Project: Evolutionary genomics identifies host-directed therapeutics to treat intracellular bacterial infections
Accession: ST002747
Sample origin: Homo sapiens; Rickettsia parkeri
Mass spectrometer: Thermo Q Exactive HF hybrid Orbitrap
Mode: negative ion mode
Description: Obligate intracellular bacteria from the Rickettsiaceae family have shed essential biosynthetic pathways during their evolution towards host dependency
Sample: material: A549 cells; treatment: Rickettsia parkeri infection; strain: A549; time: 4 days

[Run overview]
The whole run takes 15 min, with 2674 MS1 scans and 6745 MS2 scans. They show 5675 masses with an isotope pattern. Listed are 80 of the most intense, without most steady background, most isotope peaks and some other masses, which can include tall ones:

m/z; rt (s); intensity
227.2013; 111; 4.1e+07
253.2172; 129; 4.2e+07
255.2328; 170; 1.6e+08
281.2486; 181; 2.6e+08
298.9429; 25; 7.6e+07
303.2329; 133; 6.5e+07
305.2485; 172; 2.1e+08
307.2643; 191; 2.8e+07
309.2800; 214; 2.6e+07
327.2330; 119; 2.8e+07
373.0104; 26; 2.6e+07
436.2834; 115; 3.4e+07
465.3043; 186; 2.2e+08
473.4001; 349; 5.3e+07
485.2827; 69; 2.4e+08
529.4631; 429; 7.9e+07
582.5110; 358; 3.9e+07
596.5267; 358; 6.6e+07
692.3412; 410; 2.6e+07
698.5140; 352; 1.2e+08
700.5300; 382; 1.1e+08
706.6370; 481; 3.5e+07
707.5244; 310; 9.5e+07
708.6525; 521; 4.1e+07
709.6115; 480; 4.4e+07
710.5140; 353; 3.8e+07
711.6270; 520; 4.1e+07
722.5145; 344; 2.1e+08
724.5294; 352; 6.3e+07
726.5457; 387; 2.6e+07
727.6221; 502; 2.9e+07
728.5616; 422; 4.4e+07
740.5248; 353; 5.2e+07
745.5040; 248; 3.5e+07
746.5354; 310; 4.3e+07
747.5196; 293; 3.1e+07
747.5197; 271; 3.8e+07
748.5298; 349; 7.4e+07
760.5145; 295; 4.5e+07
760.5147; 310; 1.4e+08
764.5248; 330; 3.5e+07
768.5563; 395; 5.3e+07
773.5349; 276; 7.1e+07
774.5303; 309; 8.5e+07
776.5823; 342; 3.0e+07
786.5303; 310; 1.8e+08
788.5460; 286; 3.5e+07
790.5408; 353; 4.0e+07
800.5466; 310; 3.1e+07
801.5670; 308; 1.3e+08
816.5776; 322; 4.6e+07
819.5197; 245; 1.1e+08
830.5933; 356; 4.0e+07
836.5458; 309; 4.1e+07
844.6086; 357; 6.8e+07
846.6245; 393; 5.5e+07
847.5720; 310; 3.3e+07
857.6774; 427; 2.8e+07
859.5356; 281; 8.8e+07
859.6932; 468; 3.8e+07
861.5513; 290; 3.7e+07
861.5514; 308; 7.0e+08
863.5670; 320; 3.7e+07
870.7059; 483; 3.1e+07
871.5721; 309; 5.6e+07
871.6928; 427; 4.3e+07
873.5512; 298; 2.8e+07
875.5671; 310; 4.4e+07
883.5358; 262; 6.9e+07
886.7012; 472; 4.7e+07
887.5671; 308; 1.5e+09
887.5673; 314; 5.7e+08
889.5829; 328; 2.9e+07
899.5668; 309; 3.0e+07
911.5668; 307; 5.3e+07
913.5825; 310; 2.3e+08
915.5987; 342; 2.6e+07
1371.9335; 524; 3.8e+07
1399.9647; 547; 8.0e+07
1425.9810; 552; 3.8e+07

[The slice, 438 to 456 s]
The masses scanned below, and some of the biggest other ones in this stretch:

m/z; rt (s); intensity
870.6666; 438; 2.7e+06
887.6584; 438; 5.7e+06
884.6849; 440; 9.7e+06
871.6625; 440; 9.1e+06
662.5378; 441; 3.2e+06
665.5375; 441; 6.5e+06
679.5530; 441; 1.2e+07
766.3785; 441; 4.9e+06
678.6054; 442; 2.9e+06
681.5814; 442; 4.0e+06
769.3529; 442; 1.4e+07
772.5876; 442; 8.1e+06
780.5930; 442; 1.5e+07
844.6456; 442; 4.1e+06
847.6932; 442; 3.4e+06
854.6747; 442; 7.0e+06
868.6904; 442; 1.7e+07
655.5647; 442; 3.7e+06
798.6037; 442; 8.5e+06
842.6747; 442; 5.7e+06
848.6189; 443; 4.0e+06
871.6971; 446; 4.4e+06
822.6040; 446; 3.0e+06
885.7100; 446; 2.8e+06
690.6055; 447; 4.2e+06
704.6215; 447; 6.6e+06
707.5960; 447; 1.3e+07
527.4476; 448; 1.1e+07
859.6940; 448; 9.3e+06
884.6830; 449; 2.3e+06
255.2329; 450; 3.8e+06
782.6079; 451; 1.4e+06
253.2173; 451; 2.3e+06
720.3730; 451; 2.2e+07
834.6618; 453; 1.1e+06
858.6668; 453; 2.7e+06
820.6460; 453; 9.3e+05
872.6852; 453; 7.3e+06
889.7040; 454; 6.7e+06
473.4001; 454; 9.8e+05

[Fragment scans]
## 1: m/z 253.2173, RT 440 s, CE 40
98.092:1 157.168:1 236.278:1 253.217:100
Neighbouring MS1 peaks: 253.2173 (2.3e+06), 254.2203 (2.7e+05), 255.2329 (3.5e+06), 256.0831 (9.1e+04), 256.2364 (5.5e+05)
Ion formula probably C16H29O2-. This scan alone may not settle the call.

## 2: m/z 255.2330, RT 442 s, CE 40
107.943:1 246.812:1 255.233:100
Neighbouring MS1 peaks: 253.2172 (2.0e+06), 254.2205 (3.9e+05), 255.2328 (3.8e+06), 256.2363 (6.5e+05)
Ion formula probably C16H31O2-. This scan alone may not settle the call.

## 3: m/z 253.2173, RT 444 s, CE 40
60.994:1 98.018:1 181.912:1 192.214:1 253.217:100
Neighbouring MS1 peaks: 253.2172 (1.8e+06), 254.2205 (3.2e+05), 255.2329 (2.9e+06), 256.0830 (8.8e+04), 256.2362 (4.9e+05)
Ion formula probably C16H29O2-. This scan alone may not settle the call.

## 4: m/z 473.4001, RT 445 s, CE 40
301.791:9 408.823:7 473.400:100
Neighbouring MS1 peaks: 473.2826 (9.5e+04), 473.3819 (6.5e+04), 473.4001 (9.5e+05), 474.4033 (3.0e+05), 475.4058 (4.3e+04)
Ion formula probably C31H53O3-. This scan alone may not settle the call.

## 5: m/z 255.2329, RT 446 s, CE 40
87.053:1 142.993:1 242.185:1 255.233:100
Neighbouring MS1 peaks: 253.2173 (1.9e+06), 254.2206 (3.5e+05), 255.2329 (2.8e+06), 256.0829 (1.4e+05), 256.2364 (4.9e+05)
Ion formula probably C16H31O2-. This scan alone may not settle the call.

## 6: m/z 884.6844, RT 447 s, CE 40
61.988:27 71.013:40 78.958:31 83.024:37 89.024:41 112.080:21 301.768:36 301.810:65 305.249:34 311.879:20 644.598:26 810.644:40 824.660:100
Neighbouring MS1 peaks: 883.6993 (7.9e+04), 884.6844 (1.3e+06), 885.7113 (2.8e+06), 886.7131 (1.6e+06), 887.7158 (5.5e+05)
Ion formula probably C50H94NO11-.
Peak formulas, by exact mass: 89.024 C3H5O3- | 305.249 C20H33O2- | 644.598 C42H78NO3- | 810.644 C47H88NO9- (C3H6O2 lost) | 824.660 C48H90NO9- (C2H4O2 lost)

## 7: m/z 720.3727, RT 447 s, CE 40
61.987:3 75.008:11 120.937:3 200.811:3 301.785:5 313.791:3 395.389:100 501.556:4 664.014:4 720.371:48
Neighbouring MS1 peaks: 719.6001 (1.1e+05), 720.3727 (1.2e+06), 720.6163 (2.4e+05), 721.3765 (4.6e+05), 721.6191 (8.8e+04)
Candidate ion formulas, none certain: C36H54N3O12- 0.18.

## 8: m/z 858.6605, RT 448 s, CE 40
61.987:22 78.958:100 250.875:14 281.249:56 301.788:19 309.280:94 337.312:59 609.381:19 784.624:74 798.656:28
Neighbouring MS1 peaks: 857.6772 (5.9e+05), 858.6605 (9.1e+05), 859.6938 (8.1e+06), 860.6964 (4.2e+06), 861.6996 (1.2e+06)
The ion is C48H93NO9P-.

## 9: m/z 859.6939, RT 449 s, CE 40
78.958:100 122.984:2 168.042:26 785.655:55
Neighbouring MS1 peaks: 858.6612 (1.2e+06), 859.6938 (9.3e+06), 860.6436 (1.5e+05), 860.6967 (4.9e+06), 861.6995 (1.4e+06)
The ion is C48H96N2O8P-.

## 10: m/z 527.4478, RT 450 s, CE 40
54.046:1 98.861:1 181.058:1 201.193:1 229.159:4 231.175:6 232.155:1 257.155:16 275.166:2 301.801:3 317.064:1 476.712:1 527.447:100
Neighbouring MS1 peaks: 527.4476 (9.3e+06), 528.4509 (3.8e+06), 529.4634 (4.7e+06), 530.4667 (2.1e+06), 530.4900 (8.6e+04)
Ion formula probably C35H59O3-. This scan alone may not settle the call.
Peak formulas, by exact mass: 229.159 C16H21O- | 231.175 C16H23O- | 257.155 C17H21O2- | 527.447 C35H59O3- precursor
Chance of each structure for C35H60O3 [M-H]-: 0.18 CCCCCCCCCCCCCCCCCCOC(=O)C=Cc1cc(C(C)(C)C)cc(C(C)(C)C)c1O | 0.07 CCCCCCCCCCCCCCCCCCOC(=O)C=Cc1cc(C(C)(C)C)c(O)c(C(C)(C)C)c1 | 0.03 CCCCCCCCCCCCCCCCCCOC(=O)CCc1cc(C(C)(C)C)c(O)c2c1CCCC2 | 0.03 CCCCCCCCCCCCCCCC(CC)OC(=O)C=Cc1cc(C(C)(C)C)c(O)c(C(C)(C)C)c1 | 0.69 not listed

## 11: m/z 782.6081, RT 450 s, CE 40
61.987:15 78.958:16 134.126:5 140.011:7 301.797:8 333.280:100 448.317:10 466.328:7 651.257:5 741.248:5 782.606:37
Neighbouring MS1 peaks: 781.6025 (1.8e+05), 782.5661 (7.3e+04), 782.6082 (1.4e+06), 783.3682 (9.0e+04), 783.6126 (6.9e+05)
The ion is C45H85NO7P-. Class: Glycerophospholipids.
Peak formulas, by exact mass: 140.011 C2H7NO4P- | 333.280 C22H37O2- | 782.606 C45H85NO7P- precursor

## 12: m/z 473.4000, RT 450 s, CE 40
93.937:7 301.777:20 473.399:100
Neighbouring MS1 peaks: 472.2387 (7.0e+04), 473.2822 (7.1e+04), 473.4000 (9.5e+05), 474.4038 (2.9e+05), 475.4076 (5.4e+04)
Ion formula probably C31H53O3-. This scan alone may not settle the call.

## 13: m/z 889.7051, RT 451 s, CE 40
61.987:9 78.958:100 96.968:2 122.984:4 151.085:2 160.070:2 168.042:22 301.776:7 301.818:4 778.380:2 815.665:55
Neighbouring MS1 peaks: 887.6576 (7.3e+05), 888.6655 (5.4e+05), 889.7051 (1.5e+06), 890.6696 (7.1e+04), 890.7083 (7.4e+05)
The ion is C49H98N2O9P-.

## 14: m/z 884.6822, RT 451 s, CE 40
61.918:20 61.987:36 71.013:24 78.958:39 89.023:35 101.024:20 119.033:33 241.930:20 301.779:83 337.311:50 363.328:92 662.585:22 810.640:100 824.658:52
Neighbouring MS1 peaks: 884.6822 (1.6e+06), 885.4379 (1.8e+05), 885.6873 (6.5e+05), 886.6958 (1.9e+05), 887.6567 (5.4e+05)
Ion formula probably C50H94NO11-. This scan alone may not settle the call.

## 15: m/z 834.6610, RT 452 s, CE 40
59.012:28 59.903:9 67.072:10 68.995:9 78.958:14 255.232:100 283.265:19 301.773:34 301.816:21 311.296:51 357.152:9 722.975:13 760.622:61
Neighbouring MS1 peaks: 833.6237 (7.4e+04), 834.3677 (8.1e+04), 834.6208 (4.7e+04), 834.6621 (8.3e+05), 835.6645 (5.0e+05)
[M+CH3COO]- of PC O-36:0, C44H90NO7P.
Peak formulas, by exact mass: 255.232 C16H31O2- | 283.265 C18H35O2- | 760.622 C43H87NO7P- (C3H6O2 lost)

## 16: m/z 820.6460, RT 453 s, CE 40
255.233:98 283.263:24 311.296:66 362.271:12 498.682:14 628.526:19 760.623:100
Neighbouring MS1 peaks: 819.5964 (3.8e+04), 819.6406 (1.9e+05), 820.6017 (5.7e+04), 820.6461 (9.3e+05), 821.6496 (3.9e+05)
Tentatively the lipid PC O-36:0 (C44H90NO7P, [M+HCOO]-).
Peak formulas, by exact mass: 255.233 C16H31O2- | 283.263 C18H35O2- | 311.296 C20H39O2- | 760.623 C43H87NO7P- (C2H4O2 lost)

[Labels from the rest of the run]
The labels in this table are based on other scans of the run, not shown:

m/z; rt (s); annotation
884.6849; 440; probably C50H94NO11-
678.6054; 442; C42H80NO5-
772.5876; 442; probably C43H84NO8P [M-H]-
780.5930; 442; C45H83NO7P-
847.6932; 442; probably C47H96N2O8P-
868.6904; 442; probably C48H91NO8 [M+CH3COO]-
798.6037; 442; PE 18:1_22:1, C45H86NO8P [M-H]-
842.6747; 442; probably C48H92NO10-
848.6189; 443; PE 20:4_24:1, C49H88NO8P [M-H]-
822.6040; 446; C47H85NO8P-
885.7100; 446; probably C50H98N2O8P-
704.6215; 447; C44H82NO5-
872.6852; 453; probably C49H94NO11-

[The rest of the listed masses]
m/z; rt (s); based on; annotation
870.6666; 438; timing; probably [M+HCOO]- of the molecule that gives 884.6849 (C48H91NO9)
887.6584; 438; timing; probably [M+NO3]- of the molecule that gives 884.6849 (C48H91NO9)
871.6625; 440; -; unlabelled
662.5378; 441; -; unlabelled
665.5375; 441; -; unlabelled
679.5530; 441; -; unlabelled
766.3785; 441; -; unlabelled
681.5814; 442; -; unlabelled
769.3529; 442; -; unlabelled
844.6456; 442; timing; probably [M+Cl]- of the molecule that gives 868.6904 (C48H91NO8)
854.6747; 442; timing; probably [M+HCOO]- of the molecule that gives 868.6904 (C48H91NO8)
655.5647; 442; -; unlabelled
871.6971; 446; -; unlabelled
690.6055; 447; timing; probably [M+HCOO]- of the molecule that gives 704.6215 (C42H79NO3)
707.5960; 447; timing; probably [M+NO3]- of the molecule that gives 704.6215 (C42H79NO3)
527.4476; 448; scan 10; tentatively C35H59O3-
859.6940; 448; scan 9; probably C48H96N2O8P-
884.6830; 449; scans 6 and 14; tentatively C50H94NO11-
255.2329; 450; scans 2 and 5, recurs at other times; tentatively C16H31O2- (perhaps background, or a peak's tail)
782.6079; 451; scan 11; C45H85NO7P-
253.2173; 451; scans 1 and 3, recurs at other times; tentatively C16H29O2- (perhaps background, or a peak's tail)
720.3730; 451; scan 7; unlabelled
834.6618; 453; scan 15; PC O-36:0, C44H90NO7P [M+CH3COO]-
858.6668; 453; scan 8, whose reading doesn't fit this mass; unlabelled
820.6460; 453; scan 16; tentatively PC O-36:0, C44H90NO7P [M+HCOO]-
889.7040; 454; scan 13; probably C49H98N2O9P-
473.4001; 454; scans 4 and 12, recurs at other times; tentatively C31H53O3- (perhaps background, or a peak's tail)

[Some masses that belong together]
- At 440 s, 3 masses probably come from one molecule, C48H91NO9: 884.6849 [M+CH3COO]-, 870.6666 [M+HCOO]- and 887.6584 [M+NO3]-.
- At 442 s, 3 masses probably come from one molecule, C48H91NO8: 868.6904 [M+CH3COO]-, 854.6747 [M+HCOO]- and 844.6456 [M+Cl]-.
- At 447 s, 3 masses probably come from one molecule, C42H79NO3: 704.6215 [M+CH3COO]-, 690.6055 [M+HCOO]- and 707.5960 [M+NO3]-.